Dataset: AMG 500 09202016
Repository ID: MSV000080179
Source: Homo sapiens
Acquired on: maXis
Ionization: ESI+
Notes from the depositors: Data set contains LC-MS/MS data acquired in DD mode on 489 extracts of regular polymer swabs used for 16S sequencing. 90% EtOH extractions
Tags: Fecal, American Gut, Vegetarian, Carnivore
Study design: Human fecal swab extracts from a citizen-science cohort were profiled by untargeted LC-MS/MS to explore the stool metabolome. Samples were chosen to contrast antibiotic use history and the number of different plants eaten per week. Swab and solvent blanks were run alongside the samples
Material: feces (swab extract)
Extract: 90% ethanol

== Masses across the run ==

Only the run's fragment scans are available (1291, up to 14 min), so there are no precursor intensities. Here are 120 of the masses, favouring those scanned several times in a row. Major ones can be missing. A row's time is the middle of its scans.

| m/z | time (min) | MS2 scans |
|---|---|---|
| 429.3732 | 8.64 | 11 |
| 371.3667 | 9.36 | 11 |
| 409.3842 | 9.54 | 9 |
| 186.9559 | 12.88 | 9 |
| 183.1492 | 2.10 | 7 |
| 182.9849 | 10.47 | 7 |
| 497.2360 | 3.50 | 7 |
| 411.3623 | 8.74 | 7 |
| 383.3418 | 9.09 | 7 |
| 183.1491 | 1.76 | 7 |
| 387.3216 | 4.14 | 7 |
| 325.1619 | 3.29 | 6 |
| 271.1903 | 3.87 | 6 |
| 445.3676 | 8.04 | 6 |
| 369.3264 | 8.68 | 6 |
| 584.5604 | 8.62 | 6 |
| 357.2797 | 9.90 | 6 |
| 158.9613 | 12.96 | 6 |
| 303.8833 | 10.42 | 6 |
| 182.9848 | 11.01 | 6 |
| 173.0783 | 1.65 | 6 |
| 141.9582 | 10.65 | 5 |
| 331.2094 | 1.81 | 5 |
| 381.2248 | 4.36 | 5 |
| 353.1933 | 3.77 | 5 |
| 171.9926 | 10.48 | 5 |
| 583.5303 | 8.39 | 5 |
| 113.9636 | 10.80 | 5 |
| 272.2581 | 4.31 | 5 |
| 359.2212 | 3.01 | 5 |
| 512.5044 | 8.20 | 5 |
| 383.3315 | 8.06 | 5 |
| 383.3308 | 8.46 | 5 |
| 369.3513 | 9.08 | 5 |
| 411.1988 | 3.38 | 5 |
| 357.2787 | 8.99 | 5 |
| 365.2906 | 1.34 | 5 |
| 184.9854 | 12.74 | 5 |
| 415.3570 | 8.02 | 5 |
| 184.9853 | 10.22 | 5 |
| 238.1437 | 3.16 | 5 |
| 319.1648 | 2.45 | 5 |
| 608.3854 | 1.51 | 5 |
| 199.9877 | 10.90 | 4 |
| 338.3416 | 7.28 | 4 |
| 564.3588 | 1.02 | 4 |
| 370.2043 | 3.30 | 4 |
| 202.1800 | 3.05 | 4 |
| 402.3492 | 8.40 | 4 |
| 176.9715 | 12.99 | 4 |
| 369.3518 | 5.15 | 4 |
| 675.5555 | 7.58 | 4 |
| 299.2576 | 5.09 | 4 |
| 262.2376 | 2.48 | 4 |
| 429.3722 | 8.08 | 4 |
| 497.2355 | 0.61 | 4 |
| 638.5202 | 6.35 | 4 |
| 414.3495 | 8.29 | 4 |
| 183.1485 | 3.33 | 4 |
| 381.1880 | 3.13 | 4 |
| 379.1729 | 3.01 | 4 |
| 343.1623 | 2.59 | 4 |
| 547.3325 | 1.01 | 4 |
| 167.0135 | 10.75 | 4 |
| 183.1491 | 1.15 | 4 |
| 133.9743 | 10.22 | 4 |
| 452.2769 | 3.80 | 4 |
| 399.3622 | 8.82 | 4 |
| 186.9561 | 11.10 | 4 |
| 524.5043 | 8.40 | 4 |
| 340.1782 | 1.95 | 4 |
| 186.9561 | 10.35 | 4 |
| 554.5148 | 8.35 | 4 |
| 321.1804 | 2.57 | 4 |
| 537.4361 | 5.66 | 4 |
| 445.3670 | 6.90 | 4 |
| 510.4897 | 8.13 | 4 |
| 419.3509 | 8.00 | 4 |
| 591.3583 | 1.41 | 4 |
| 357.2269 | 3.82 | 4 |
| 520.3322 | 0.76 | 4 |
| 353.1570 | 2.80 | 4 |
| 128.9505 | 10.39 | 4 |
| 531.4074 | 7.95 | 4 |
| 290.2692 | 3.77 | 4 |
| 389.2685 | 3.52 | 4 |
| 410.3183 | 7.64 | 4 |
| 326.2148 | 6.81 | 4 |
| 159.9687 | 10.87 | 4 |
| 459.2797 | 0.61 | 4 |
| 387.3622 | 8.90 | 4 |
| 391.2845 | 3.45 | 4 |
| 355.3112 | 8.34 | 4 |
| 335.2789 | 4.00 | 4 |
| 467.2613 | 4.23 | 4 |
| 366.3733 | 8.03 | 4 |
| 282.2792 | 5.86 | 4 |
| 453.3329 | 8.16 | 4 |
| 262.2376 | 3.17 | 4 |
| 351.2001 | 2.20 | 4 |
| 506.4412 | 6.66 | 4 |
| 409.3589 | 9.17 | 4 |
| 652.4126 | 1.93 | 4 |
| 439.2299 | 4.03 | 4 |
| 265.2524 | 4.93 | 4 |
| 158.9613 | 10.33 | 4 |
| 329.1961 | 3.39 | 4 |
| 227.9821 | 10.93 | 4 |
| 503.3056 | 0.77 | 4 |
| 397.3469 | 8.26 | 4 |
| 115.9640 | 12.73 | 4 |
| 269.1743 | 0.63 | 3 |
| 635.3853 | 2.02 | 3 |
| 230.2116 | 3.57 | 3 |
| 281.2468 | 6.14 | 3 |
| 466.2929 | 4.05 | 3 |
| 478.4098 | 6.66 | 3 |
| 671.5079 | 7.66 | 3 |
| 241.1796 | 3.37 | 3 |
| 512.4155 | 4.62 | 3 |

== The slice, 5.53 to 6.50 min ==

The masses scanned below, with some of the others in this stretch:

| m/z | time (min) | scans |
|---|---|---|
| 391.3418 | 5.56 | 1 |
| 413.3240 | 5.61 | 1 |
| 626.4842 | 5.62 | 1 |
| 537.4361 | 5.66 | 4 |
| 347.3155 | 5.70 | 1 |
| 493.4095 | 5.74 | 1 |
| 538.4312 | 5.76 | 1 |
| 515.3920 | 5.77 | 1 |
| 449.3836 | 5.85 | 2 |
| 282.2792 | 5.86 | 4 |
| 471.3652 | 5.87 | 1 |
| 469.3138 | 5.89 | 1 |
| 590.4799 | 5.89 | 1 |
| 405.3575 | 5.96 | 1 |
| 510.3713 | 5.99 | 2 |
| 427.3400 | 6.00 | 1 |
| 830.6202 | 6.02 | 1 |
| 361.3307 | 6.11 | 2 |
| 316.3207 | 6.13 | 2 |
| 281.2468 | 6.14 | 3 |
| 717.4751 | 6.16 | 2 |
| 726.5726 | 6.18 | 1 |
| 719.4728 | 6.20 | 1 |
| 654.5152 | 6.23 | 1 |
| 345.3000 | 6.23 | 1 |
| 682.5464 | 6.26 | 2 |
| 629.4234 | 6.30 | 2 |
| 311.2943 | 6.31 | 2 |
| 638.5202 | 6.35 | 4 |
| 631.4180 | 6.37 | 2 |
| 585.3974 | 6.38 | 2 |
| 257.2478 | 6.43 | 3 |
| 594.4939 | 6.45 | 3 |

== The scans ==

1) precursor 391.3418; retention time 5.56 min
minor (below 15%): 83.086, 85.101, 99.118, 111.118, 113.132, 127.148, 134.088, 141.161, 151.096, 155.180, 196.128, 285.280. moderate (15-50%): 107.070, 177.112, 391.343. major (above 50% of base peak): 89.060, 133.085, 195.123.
Likely formula C22H46O5 ([M+H]+, ion C22H47O5+). (p = 0.99). Likely class: Organooxygen compounds.
Chance of each structure for C22H46O5 [M+H]+:
- 2-[2-[2-(2-tetradecoxyethoxy)ethoxy]ethoxy]ethanol, CCCCCCCCCCCCCCOCCOCCOCCOCCO (0.48)
- none of these (0.52)
Annotated peaks:
- 83.086 = C6H11+
- 85.101 = C6H13+
- 107.070 = C4H11O3+
- 111.118 = C8H15+
- 113.132 = C8H17+
- 151.096 = C6H15O4+
- 155.180 = C11H23+
- 195.123 = C8H19O5+
- 391.343 = C22H47O5+ precursor

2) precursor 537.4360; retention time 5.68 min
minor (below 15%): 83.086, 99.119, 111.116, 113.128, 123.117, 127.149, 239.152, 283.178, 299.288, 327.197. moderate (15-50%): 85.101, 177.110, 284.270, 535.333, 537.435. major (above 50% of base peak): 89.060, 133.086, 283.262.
Likely formula C29H60O8 ([M+H]+, ion C29H61O8+). (p = 0.92). Likely class: Organooxygen compounds.
Chance of each structure for C29H60O8 [M+H]+:
- CCCCCCCCCCCCCCCOCCOCCOCCOCCOCCOCCOCCO (0.37)
- CC(C)CCCC(C)CCCC(C)CCOCCOCCOCCOCCOCCOCCOCCO (0.03)
- none of these (0.60)
Annotated peaks:
- 83.086 = C6H11+
- 85.101 = C6H13+
- 111.116 = C8H15+
- 123.117 = C9H15+
- 283.262 = C18H35O2+
- 537.435 = C29H61O8+ precursor

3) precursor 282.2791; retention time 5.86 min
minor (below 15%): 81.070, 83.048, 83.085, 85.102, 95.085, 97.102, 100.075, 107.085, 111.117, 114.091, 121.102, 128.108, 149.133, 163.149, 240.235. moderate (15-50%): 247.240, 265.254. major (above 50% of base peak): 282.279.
Ion formula C18H36NO+; adduct and structure open. (p = 1.00).
Annotated peaks:
- 81.070 = C6H9+
- 83.085 = C6H11+
- 85.102 = C6H13+
- 95.085 = C7H11+
- 97.102 = C7H13+
- 100.075 = C5H10NO+
- 107.085 = C8H11+
- 111.117 = C8H15+
- 114.091 = C6H12NO+
- 121.102 = C9H13+
- 149.133 = C11H17+
- 265.254 = C18H33O+ (NH3 lost)
- 282.279 = C18H36NO+ precursor

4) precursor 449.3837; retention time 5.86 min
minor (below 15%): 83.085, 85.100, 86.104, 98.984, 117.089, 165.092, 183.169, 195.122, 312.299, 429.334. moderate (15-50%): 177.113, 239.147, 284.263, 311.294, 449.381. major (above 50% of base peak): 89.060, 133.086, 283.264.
Best ion formula, uncertain: C25H53O6+. A better scan would help confirm this.

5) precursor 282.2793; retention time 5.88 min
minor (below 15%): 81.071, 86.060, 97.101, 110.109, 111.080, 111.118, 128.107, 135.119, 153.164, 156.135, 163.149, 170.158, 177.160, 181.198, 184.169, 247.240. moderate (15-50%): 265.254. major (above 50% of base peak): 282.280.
Ion formula C18H36NO+; adduct and structure open.

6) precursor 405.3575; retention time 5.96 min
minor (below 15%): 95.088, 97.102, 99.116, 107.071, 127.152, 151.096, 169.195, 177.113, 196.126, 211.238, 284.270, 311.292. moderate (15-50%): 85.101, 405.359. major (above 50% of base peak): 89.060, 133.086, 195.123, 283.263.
Tentatively 2-[2-[2-(2-pentadecoxyethoxy)ethoxy]ethoxy]ethanol, CCCCCCCCCCCCCCCOCCOCCOCCOCCO or a related isomer (C23H48O5, [M+H]+). (p = 0.65). Likely class: Organooxygen compounds.
Annotated peaks:
- 85.101 = C6H13+
- 97.102 = C7H13+
- 99.116 = C7H15+
- 107.071 = C4H11O3+
- 151.096 = C6H15O4+
- 169.195 = C12H25+
- 195.123 = C8H19O5+
- 405.359 = C23H49O5+ precursor

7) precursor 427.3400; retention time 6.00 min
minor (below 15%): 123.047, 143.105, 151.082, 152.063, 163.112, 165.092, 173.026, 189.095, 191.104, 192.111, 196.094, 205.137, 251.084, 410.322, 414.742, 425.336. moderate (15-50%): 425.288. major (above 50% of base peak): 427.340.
Comes out with scan 6, and the two masses fit one molecule, C23H48O5, as [M+H]+ there and [M+Na]+ here. The ion is then C23H48NaO5+.

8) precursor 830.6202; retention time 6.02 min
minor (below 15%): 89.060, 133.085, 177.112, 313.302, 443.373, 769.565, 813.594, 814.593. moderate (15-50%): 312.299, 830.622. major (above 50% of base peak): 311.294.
[M+NH4]+ of C42H84O14; probably CCCCCCCCCCCCCCCCCC(=O)OCCOCCOCCOCCOCCOCCOCCOCCOCCOCCOCCOCCO or a near isomer. (p = 0.72). Likely class: Fatty Acyls.
Annotated peaks:
- 89.060 = C4H9O2+
- 133.085 = C6H13O3+
- 311.294 = C20H39O2+
- 813.594 = C42H85O14+ (NH3 lost)
- 830.622 = C42H88NO14+ precursor

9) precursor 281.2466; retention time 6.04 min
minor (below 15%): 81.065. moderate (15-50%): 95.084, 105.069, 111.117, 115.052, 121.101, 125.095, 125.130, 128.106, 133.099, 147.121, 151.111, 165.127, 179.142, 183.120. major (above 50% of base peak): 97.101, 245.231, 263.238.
Ion formula C18H33O2+; adduct and structure open.

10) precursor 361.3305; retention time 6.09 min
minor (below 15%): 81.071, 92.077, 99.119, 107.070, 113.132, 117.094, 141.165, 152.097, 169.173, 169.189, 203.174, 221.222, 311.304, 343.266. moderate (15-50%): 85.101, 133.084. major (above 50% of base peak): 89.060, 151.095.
Likely formula C21H44O4 ([M+H]+, ion C21H45O4+). A better scan would help confirm this. (p = 0.84).
Chance of each structure for C21H44O4 [M+H]+:
- 2-[2-(2-pentadecoxyethoxy)ethoxy]ethanol, CCCCCCCCCCCCCCCOCCOCCOCCO (0.41)
- 2-[2-[2-(3,7,11-trimethyldodecoxy)ethoxy]ethoxy]ethanol, CC(C)CCCC(C)CCCC(C)CCOCCOCCOCCO (0.04)
- none of these (0.55)
Annotated peaks:
- 85.101 = C6H13+
- 107.070 = C4H11O3+
- 113.132 = C8H17+
- 141.165 = C10H21+

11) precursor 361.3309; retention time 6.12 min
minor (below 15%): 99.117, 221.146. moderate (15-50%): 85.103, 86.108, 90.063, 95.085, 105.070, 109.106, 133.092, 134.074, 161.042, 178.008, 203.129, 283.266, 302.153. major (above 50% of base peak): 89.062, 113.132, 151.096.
Likely formula C21H44O4 ([M+H]+, ion C21H45O4+).

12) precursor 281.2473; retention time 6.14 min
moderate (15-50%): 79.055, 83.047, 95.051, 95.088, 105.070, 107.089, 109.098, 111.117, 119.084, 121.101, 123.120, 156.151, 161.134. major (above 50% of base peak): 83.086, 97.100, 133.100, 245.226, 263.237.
Ion formula C18H33O2+; adduct and structure open. Much of the strong signal is not assigned to this ion.

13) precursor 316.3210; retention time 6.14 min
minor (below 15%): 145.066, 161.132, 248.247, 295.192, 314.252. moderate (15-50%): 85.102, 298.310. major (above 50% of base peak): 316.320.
Ion formula C19H42NO2+; adduct and structure open.

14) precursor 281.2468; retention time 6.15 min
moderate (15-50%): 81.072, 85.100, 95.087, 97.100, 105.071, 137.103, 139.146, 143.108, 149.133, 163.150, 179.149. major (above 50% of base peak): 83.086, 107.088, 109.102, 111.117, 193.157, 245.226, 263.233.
Ion formula C18H33O2+; adduct and structure open.

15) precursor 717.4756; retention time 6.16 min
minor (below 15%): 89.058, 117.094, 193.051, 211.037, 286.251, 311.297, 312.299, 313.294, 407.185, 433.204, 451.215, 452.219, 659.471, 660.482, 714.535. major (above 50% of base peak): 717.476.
Tentatively CCCCCCCCCCCCCCCCCC(=O)OCCOCCOCCOCCOCCOCCOCCOCCOCC(=O)O or a related isomer (C36H70O12, [M+Na]+). A better scan would help confirm this. (p = 0.62).
Annotated peaks:
- 433.204 = C18H34NaO10+
- 717.476 = C36H70NaO12+ precursor

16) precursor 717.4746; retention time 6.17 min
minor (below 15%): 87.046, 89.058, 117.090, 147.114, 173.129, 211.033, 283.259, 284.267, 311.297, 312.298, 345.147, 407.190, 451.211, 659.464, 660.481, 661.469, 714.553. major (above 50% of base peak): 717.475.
Ion formula C36H70NaO12+; adduct and structure open. A better scan would help confirm this.

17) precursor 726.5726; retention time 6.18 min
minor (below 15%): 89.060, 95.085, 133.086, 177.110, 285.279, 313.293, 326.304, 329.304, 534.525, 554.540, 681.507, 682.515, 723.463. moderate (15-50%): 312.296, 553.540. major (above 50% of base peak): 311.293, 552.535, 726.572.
Ion formula C38H80NO11+; adduct and structure open. (p = 0.92). Likely class: Fatty Acyls. A better scan would help confirm this.
Annotated peaks:
- 311.293 = C20H39O2+
- 534.525 = C35H68NO2+
- 552.535 = C35H70NO3+
- 726.572 = C38H80NO11+ precursor

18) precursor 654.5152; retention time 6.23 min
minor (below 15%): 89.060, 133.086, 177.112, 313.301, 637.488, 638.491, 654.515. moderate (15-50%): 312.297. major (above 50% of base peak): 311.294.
[M+NH4]+ of C34H68O10; probably CCCCCCCCCCCCCCCCCC(=O)OCCOCCOCCOCCOCCOCCOCCOCCO or a near isomer. (p = 0.73). Likely class: Fatty Acyls.
Annotated peaks:
- 311.294 = C20H39O2+
- 637.488 = C34H69O10+ (NH3 lost)
- 654.515 = C34H72NO10+ precursor

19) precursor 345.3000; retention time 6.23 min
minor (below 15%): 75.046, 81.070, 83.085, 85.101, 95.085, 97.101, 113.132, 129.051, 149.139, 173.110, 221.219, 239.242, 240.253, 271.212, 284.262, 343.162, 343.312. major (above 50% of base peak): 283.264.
Tentatively 2-(2-hydroxyethoxy)ethyl hexadecanoate, CCCCCCCCCCCCCCCC(=O)OCCOCCO or a related isomer (C20H40O4, [M+H]+). (p = 0.62). Likely class: Fatty Acyls. A better scan would help confirm this.
Annotated peaks:
- 83.085 = C6H11+
- 85.101 = C6H13+
- 95.085 = C7H11+
- 97.101 = C7H13+
- 283.264 = C18H35O2+ (C2H6O2 lost)

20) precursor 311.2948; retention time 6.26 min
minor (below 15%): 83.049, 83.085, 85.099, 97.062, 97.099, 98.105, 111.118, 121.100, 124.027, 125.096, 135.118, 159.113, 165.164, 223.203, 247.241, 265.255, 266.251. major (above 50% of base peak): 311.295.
Ion formula C20H39O2+; adduct and structure open. Possibly formed in the source.

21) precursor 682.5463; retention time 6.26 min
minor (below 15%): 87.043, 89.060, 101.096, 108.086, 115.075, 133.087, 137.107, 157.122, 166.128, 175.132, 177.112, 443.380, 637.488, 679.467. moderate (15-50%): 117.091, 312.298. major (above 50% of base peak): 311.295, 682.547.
Tentatively CCCCCCCCCCCCCCCCCC(=O)OCCOCCOCCOCCOCCOCCOCCOCCOCC or a related isomer (C36H72O10, [M+NH4]+). (p = 0.63). Likely class: Fatty Acyls.
Annotated peaks:
- 87.043 = C4H7O2+
- 115.075 = C6H11O2+
- 117.091 = C6H13O2+
- 311.295 = C20H39O2+
- 637.488 = C34H69O10+ (C2H7N lost)
- 682.547 = C36H76NO10+ precursor

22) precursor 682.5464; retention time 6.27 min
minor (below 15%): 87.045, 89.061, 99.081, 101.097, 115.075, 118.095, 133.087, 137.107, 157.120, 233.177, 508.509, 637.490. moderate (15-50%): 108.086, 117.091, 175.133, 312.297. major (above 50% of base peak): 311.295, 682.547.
Likely formula C36H72O10 ([M+NH4]+, ion C36H76NO10+). (p = 0.83).
Chance of each structure for C36H72O10 [M+NH4]+:
- CCCCCCCCCCCCCCCCCC(=O)OCCOCCOCCOCCOCCOCCOCCOCCOCC (0.16)
- none of these (0.84)
Annotated peaks:
- 87.045 = C4H7O2+
- 99.081 = C6H11O+
- 101.097 = C6H13O+
- 115.075 = C6H11O2+
- 117.091 = C6H13O2+
- 175.133 = C9H19O3+
- 311.295 = C20H39O2+
- 508.509 = C33H66NO2+
- 637.490 = C34H69O10+ (C2H7N lost)
- 682.547 = C36H76NO10+ precursor

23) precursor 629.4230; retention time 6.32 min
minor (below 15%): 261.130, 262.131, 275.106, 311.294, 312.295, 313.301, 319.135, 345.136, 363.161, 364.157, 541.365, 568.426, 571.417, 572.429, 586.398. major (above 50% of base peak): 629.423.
Likely formula C32H62O10 ([M+Na]+, ion C32H62NaO10+). (p = 0.91). Likely class: Carboxylic acids and derivatives.
Chance of each structure for C32H62O10 [M+Na]+:
- CCCCCCCCCCCCCCCCCC(=O)OCCOCCOCCOCCOCCOCCOCC(=O)O (0.51)
- none of these (0.49)
Annotated peaks:
- 261.130 = C10H22NaO6+
- 311.294 = C20H39O2+
- 363.161 = C14H28NaO9+
- 571.417 = C30H60NaO8+ (C2H2O2 lost)
- 629.423 = C32H62NaO10+ precursor

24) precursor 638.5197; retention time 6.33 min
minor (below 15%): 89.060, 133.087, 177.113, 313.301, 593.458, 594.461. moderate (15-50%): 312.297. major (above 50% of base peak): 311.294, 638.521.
Best ion formula, uncertain: C34H72NO9+. A better scan would help confirm this. (p = 0.78).
Annotated peaks:
- 311.294 = C20H39O2+
- 638.521 = C34H72NO9+ precursor

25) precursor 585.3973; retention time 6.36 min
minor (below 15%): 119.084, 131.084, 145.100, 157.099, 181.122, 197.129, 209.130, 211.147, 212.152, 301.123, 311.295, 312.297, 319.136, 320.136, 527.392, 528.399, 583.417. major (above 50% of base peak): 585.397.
Best ion formula, uncertain: C30H58NaO9+. (p = 0.69).
Annotated peaks:
- 181.122 = C11H17O2+
- 311.295 = C20H39O2+
- 319.136 = C12H24NaO8+
- 585.397 = C30H58NaO9+ precursor

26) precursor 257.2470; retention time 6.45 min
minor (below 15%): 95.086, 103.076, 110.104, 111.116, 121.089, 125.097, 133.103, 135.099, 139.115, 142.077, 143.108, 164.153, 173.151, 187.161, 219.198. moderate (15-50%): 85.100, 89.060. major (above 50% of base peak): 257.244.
Small ions: 111.116 C8H15+, 103.076 C5H11O2+, 89.060 C4H9O2+. Often a marker: 89.060 (polyethylene glycol unit); isomers are possible.

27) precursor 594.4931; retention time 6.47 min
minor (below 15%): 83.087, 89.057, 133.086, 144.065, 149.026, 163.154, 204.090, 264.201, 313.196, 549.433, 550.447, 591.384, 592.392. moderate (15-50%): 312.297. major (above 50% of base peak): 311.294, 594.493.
Tentative formulas, best first: C32H68NO8+, score 0.43. Small ions: 133.086 C6H13O3+.

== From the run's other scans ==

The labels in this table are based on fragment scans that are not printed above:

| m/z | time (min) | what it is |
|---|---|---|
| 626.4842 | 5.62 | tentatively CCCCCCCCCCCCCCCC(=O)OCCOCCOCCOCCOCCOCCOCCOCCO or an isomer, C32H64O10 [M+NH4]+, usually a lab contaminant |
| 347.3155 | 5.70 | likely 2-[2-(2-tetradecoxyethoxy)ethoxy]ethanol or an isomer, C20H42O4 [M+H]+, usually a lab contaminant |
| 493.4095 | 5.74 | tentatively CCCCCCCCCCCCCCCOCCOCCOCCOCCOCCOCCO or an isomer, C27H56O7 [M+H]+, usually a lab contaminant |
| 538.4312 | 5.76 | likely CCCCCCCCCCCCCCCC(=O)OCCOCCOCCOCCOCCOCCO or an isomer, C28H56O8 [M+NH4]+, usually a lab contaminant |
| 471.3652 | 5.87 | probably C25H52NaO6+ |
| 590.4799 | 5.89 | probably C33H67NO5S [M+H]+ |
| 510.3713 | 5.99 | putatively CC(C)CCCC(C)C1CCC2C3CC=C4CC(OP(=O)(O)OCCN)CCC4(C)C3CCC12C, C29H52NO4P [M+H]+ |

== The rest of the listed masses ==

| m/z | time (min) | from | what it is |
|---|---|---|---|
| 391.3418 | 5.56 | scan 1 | probably C22H46O5 [M+H]+, in a PEG-type series, so probably a contaminant |
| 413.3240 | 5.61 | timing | probably [M+Na]+ of the molecule that gives 391.3418 (C22H46O5), in a PEG-type series, so probably a contaminant |
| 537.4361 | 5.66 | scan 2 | probably C29H60O8 [M+H]+, in a PEG-type series, so probably a contaminant |
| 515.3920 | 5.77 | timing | probably [M+Na]+ of the molecule that gives 493.4095 (tentatively CCCCCCCCCCCCCCCOCCOCCOCCOCCOCCOCCO or an isomer), usually a lab contaminant |
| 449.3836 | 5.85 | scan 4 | tentatively C25H53O6+, in a PEG-type series, so probably a contaminant |
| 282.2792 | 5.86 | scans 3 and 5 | C18H36NO+ |
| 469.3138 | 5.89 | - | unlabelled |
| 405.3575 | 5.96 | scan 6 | tentatively 2-[2-[2-(2-pentadecoxyethoxy)ethoxy]ethoxy]ethanol or an isomer, C23H48O5 [M+H]+, usually a lab contaminant |
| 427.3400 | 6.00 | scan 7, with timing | probably [M+Na]+ of the molecule that gives 405.3575 (C23H48O5), usually a lab contaminant |
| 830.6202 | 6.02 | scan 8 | likely CCCCCCCCCCCCCCCCCC(=O)OCCOCCOCCOCCOCCOCCOCCOCCOCCOCCOCCOCCO or an isomer, C42H84O14 [M+NH4]+, usually a lab contaminant |
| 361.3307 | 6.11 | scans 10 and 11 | probably C21H44O4 [M+H]+, in a PEG-type series, so probably a contaminant |
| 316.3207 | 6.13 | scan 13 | probably C19H42NO2+ |
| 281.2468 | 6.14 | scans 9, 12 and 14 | probably C18H33O2+ |
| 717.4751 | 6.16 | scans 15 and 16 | tentatively CCCCCCCCCCCCCCCCCC(=O)OCCOCCOCCOCCOCCOCCOCCOCCOCC(=O)O or an isomer, C36H70O12 [M+Na]+, usually a lab contaminant |
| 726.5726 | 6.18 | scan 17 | probably C38H80NO11+, in a PEG-type series, so probably a contaminant |
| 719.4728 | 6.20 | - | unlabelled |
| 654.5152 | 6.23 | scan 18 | likely CCCCCCCCCCCCCCCCCC(=O)OCCOCCOCCOCCOCCOCCOCCOCCO or an isomer, C34H68O10 [M+NH4]+, usually a lab contaminant |
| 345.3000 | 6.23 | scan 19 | tentatively 2-(2-hydroxyethoxy)ethyl hexadecanoate or an isomer, C20H40O4 [M+H]+, usually a lab contaminant |
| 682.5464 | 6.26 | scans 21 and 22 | tentatively CCCCCCCCCCCCCCCCCC(=O)OCCOCCOCCOCCOCCOCCOCCOCCOCC or an isomer, C36H72O10 [M+NH4]+, usually a lab contaminant |
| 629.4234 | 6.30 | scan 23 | probably C32H62O10 [M+Na]+ |
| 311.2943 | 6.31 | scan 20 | probably C20H39O2+ |
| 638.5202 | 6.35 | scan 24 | tentatively C34H72NO9+, in a PEG-type series, so probably a contaminant |
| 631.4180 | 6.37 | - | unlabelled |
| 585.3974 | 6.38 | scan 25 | tentatively C30H58NaO9+ |
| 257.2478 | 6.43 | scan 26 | unlabelled |
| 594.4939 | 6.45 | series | probably a PEG-type polymer or detergent, in a series 44.026 Da apart in neutral mass |

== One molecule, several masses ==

- At 5.56 min, 2 masses probably come from one molecule, C22H46O5, in a PEG-type series, so probably a contaminant: 391.3418 [M+H]+ and 413.3240 [M+Na]+.
- At 5.74 min, 2 masses probably come from one molecule, tentatively CCCCCCCCCCCCCCCOCCOCCOCCOCCOCCOCCO or an isomer (C27H56O7), usually a lab contaminant: 493.4095 [M+H]+ and 515.3920 [M+Na]+.
- At 5.96 min, 2 masses probably come from one molecule, tentatively 2-[2-[2-(2-pentadecoxyethoxy)ethoxy]ethoxy]ethanol or an isomer (C23H48O5), usually a lab contaminant: 405.3575 [M+H]+ and 427.3400 [M+Na]+.